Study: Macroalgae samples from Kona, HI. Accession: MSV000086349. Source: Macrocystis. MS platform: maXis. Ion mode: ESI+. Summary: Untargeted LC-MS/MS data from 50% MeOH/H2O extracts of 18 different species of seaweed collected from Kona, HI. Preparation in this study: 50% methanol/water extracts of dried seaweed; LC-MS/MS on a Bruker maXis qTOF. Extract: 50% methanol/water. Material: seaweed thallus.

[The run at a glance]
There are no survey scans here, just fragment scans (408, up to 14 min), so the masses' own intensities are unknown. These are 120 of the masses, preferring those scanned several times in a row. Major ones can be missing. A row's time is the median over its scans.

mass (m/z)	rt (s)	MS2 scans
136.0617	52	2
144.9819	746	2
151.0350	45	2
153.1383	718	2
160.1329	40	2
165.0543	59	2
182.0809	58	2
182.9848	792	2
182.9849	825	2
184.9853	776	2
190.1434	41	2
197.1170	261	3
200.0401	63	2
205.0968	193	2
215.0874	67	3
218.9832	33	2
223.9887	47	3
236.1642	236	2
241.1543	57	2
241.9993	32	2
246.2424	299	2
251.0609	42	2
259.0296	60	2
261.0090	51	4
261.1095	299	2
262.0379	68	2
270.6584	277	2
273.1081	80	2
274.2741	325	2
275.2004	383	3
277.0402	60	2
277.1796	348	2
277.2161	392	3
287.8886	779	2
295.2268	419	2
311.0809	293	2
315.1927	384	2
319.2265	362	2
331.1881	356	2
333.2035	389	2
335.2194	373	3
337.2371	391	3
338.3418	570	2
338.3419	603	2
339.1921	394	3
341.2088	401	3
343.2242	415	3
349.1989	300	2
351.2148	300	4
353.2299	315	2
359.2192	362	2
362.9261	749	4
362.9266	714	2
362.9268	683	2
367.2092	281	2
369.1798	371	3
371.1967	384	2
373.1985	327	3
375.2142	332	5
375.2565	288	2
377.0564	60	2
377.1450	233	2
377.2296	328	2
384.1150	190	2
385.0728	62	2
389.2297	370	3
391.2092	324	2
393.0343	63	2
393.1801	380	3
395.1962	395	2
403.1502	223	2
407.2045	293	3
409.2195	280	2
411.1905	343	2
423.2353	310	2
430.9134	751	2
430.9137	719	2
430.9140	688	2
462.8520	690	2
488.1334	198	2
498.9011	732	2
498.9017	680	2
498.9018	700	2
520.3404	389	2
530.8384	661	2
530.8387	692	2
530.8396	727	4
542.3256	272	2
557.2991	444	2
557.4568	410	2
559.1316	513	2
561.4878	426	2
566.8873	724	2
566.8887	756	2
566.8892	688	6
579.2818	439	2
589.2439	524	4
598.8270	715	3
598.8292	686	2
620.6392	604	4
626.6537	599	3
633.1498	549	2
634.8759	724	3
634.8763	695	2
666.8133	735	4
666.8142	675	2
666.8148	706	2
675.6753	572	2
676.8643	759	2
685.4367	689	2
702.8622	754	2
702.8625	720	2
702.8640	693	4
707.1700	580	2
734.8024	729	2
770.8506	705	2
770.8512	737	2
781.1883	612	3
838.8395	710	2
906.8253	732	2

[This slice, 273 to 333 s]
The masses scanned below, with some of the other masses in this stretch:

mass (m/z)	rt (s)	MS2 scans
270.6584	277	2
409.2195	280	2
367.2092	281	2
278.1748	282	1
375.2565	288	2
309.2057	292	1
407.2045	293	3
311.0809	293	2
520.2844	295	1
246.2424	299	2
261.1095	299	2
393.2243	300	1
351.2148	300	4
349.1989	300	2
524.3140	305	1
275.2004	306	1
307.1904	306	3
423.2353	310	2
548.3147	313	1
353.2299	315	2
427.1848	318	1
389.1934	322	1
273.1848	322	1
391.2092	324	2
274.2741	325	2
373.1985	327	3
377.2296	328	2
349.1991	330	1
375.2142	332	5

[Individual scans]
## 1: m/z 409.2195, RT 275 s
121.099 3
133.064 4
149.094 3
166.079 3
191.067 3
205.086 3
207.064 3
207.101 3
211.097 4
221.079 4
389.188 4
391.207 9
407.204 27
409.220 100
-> Tentative composition C20H34NaO7+.

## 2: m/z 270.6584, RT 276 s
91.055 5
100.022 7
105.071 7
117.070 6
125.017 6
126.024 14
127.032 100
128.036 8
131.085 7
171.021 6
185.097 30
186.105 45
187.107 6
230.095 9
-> Formula: undetermined. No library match.

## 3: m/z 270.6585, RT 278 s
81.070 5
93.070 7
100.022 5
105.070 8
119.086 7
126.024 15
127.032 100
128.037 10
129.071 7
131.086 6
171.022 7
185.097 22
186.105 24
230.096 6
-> Formula: undetermined. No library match.

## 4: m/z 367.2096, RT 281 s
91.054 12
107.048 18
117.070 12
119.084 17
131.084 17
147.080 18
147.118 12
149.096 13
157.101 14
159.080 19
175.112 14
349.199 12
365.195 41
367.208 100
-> Neutral losses: H2O to 349.199. Small ions: 157.101 C12H13+, 149.096 C10H13O+, 117.070 C9H9+, 91.054 C7H7+. Commonly read as 91.054 (benzyl or tropylium), though other structures fit. Formula: undetermined. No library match.

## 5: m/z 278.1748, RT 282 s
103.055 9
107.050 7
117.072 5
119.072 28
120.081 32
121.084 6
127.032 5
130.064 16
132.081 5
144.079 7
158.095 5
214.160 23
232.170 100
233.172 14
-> Likely formula C16H23NO3 ([M+H]+, ion C16H24NO3+). Class: Carboxylic acids and derivatives.
Ranked candidates for C16H23NO3 [M+H]+: 0.18 CCCCCC(=O)CNC(Cc1ccccc1)C(=O)O (in silico); 0.82 none of these
Peak formulas, by exact mass: m/z 119.072 C8H9N+•; m/z 120.081 C8H10N+; m/z 130.064 C9H8N+; m/z 132.081 C9H10N+; m/z 232.170 C15H22NO+ (CH2O2 lost)

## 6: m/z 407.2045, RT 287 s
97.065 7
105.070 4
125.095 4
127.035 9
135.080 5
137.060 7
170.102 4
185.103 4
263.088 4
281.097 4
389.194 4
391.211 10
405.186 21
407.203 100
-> Tentative composition C20H32NaO7+. A better scan would help confirm this.

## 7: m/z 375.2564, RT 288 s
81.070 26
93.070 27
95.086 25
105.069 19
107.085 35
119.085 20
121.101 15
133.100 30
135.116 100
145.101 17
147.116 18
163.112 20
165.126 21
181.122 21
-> Small ions: 163.112 C11H15O+, 145.101 C11H13+, 135.116 C10H15+, 121.101 C9H13+, 119.085 C9H11+, 107.085 C8H11+, 95.086 C7H11+, 93.070 C7H9+, 81.070 C6H9+. Formula: undetermined. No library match.

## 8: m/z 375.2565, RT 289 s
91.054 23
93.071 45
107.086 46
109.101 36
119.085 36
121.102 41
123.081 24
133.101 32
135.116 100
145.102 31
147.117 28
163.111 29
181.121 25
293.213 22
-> Small ions: 147.117 C11H15+, 135.116 C10H15+, 133.101 C10H13+, 123.081 C8H11O+, 121.102 C9H13+, 119.085 C9H11+, 109.101 C8H13+, 91.054 C7H7+. Commonly read as 91.054 (benzyl or tropylium), though other structures fit. Formula: undetermined. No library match.

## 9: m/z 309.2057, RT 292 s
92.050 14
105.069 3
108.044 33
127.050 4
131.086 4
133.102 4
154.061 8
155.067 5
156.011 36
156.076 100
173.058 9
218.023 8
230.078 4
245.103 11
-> Tentative composition C18H29O4+. The call may need more than this one scan. Much of the strong signal is not assigned to this ion.

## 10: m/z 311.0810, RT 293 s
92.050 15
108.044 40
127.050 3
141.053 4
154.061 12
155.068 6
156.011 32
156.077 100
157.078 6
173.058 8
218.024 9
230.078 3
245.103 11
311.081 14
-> Likely Sulfadimethoxine, COc1cc(NS(=O)(=O)c2ccc(N)cc2)nc(OC)n1 (C12H14N4O4S, [M+H]+).
Ranked candidates for C12H14N4O4S [M+H]+: 0.78 Sulfadimethoxine, COc1cc(NS(=O)(=O)c2ccc(N)cc2)nc(OC)n1; 0.09 sulphamoprine, COc1cc(OC)nc(NS(=O)(=O)c2ccc(N)cc2)n1; 0.05 Sulfadoxine, COc1ncnc(NS(=O)(=O)c2ccc(N)cc2)c1OC; 0.08 none of these
Peak formulas, by exact mass: m/z 92.050 C6H6N+ from *c1ccc(N)cc1; m/z 108.044 C6H6NO+; m/z 154.061 C6H8N3O2+ from *Nc1cc(OC)nc(OC)n1; m/z 156.011 C6H6NO2S+ from *S(=O)(=O)c1ccc(N)cc1; m/z 156.077 C6H10N3O2+ from *Nc1cc(OC)nc(OC)n1; m/z 245.103 C12H13N4O2+ (H2O2S lost); m/z 311.081 C12H15N4O4S+ (precursor)

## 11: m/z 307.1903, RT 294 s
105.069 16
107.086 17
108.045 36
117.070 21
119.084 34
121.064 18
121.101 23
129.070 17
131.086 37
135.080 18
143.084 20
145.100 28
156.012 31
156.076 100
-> Tentative composition C18H27O4+.

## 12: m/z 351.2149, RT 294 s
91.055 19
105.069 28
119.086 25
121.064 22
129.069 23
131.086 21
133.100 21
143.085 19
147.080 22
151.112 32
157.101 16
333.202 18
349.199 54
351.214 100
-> Tentative composition C20H31O5+. A better scan would help confirm this.
Peak formulas, by exact mass: m/z 91.055 C7H7+; m/z 105.069 C8H9+; m/z 119.086 C9H11+; m/z 121.064 C8H9O+; m/z 129.069 C10H9+; m/z 131.086 C10H11+; m/z 133.100 C10H13+; m/z 143.085 C11H11+; m/z 147.080 C10H11O+; m/z 151.112 C10H15O+; m/z 157.101 C12H13+; m/z 351.214 C20H31O5+ (precursor)

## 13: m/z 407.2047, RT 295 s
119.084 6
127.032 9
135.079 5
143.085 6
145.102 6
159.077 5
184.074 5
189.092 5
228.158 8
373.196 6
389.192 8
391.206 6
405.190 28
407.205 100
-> Small ions: 145.102 C11H13+. Formula: undetermined. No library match.

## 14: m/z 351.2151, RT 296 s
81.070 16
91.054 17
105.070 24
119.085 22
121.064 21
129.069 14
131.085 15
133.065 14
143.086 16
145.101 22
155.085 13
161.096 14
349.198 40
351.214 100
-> Tentative composition C20H31O5+.
Peak formulas, by exact mass: m/z 81.070 C6H9+; m/z 91.054 C7H7+; m/z 105.070 C8H9+; m/z 119.085 C9H11+; m/z 121.064 C8H9O+; m/z 129.069 C10H9+; m/z 131.085 C10H11+; m/z 133.065 C9H9O+; m/z 143.086 C11H11+; m/z 145.101 C11H13+; m/z 155.085 C12H11+; m/z 161.096 C11H13O+; m/z 351.214 C20H31O5+ (precursor)

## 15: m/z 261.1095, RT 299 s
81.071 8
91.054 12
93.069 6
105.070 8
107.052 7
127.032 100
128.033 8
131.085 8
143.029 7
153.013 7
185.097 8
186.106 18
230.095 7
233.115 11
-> Neutral losses: CO to 233.115. Small ions: 131.085 C10H11+, 105.070 C8H9+, 93.069 C7H9+, 91.054 C7H7+. Formula: undetermined. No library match.

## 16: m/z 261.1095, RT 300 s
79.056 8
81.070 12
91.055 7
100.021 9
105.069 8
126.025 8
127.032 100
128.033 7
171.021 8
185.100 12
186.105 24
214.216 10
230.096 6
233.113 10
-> Tentative composition C13H18NaO4+. The call may need more than this one scan. Much of the strong signal is not assigned to this ion.

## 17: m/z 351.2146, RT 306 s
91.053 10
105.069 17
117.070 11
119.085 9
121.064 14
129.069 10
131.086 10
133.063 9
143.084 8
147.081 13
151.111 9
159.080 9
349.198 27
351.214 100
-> Small ions: 131.086 C10H11+, 129.069 C10H9+, 119.085 C9H11+, 117.070 C9H9+, 105.069 C8H9+. Formula: undetermined. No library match.

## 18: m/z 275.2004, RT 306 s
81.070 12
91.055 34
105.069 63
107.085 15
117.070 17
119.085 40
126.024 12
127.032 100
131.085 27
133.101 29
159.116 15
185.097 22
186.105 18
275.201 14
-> The ion is C18H27O2+.
Peak formulas, by exact mass: m/z 81.070 C6H9+; m/z 91.055 C7H7+; m/z 105.069 C8H9+; m/z 107.085 C8H11+; m/z 117.070 C9H9+; m/z 119.085 C9H11+; m/z 131.085 C10H11+; m/z 133.101 C10H13+; m/z 159.116 C12H15+; m/z 186.105 C13H14O+•; m/z 275.201 C18H27O2+ (precursor)

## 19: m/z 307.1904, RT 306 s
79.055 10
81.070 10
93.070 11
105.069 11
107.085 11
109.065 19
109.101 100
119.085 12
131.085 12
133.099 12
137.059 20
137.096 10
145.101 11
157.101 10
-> The ion is C18H27O4+.
Ranked candidates for C18H26O4 [M+H]+: 0.27 CC(=O)C=CC=C(C)C(=O)CC12OC1(C)CC(O)CC2(C)C; 0.04 COC(=O)C(C)=C(C)C=CC1(O)C(C)=C(C)C(=O)CC1(C)C; 0.69 none of these
Peak formulas, by exact mass: m/z 79.055 C6H7+; m/z 81.070 C6H9+; m/z 93.070 C7H9+; m/z 105.069 C8H9+; m/z 107.085 C8H11+; m/z 109.065 C7H9O+; m/z 109.101 C8H13+; m/z 119.085 C9H11+; m/z 131.085 C10H11+; m/z 137.096 C9H13O+; m/z 145.101 C11H13+; m/z 157.101 C12H13+

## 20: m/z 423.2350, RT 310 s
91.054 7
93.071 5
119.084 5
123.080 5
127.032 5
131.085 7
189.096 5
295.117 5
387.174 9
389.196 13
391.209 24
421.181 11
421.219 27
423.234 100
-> Tentative composition C21H36NaO7+.

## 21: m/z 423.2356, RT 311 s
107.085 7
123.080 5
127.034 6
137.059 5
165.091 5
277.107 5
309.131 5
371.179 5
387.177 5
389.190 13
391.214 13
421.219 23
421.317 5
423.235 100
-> Tentative composition C21H36NaO7+. A better scan would help confirm this.

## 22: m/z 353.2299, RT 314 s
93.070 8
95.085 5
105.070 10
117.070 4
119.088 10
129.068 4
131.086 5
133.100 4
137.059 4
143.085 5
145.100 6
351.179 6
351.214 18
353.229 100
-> Small ions: 143.085 C11H11+, 117.070 C9H9+, 105.070 C8H9+, 95.085 C7H11+, 93.070 C7H9+. Formula: undetermined. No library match.

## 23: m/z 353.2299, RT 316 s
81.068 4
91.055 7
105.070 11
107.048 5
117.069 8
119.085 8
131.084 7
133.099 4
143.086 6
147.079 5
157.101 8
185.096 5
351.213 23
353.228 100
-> Small ions: 157.101 C12H13+, 119.085 C9H11+, 117.069 C9H9+, 105.070 C8H9+. Formula: undetermined. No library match.

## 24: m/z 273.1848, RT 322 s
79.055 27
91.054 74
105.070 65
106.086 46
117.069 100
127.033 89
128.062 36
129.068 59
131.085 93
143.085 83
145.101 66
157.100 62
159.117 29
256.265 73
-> The ion is C18H25O2+.
Peak formulas, by exact mass: m/z 79.055 C6H7+; m/z 91.054 C7H7+; m/z 105.070 C8H9+; m/z 128.062 C10H8+•; m/z 131.085 C10H11+; m/z 143.085 C11H11+; m/z 145.101 C11H13+; m/z 157.100 C12H13+; m/z 159.117 C12H15+

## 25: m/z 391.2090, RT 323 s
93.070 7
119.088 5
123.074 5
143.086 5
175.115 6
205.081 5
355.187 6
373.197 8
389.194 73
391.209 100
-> The ion is C20H32NaO6+.

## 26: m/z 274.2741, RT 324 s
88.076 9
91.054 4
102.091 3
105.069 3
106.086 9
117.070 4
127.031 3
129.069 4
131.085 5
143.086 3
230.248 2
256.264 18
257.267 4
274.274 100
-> The ion is C16H36NO2+.
Ranked candidates: 0.26 Palmitic acid, CCCCCCCCCCCCCCCC(=O)O as [M+NH4]+; 0.20 Lauryldiethanolamine, CCCCCCCCCCCCN(CCO)CCO as [M+H]+; 0.54 none of these
Peak formulas, by exact mass: m/z 88.076 C4H10NO+; m/z 102.091 C5H12NO+; m/z 106.086 C4H12NO2+; m/z 230.248 C14H32NO+ (C2H4O lost); m/z 256.264 C16H34NO+ (H2O lost); m/z 274.274 C16H36NO2+ (precursor)

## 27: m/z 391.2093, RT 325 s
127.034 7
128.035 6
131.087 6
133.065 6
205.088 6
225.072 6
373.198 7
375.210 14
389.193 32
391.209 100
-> The ion is C20H32NaO6+. A better scan would help confirm this.

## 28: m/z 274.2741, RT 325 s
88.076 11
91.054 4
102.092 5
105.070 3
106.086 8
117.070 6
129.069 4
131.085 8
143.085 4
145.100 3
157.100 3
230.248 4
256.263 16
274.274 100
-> The ion is C16H36NO2+.

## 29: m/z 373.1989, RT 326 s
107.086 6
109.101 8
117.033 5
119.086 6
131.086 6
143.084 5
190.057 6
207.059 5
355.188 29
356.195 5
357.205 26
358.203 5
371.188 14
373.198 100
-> The ion is C20H30NaO5+.

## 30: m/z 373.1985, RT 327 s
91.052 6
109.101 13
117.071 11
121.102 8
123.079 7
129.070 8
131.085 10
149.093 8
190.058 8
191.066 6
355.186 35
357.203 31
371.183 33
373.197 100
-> Likely formula C20H30O5 ([M+Na]+, ion C20H30NaO5+).

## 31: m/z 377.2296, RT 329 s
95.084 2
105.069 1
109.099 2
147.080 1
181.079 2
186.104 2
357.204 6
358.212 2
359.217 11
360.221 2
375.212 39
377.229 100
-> Likely formula C20H34O5 ([M+Na]+, ion C20H34NaO5+).

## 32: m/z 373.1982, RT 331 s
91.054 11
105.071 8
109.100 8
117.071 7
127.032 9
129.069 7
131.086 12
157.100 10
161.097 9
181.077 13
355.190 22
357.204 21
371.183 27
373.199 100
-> The ion is C20H30NaO5+.

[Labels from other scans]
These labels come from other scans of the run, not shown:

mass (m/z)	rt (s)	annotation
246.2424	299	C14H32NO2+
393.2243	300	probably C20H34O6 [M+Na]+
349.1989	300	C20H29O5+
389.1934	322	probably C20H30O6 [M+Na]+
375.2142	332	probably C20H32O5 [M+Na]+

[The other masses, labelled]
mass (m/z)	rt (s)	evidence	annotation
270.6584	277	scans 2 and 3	unassigned
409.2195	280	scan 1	tentatively C20H34NaO7+
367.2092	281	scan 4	unassigned
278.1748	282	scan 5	probably C16H23NO3 [M+H]+
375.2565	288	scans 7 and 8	unassigned
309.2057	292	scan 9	tentatively C18H29O4+ (the spectrum may be mixed)
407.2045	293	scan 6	tentatively C20H32NaO7+
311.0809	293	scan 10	likely Sulfadimethoxine, C12H14N4O4S [M+H]+, often an added standard
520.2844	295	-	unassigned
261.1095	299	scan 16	tentatively C13H18NaO4+ (the spectrum may be mixed)
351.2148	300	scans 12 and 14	tentatively C20H31O5+
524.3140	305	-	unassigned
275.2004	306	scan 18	C18H27O2+
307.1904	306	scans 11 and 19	tentatively C18H27O4+
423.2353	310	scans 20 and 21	tentatively C21H36NaO7+
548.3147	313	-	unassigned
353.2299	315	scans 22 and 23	unassigned
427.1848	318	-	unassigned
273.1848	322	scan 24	C18H25O2+
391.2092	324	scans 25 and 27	probably C20H32NaO6+
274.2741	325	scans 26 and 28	C16H36NO2+
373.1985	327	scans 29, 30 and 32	probably C20H30O5 [M+Na]+
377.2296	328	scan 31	probably C20H34O5 [M+Na]+
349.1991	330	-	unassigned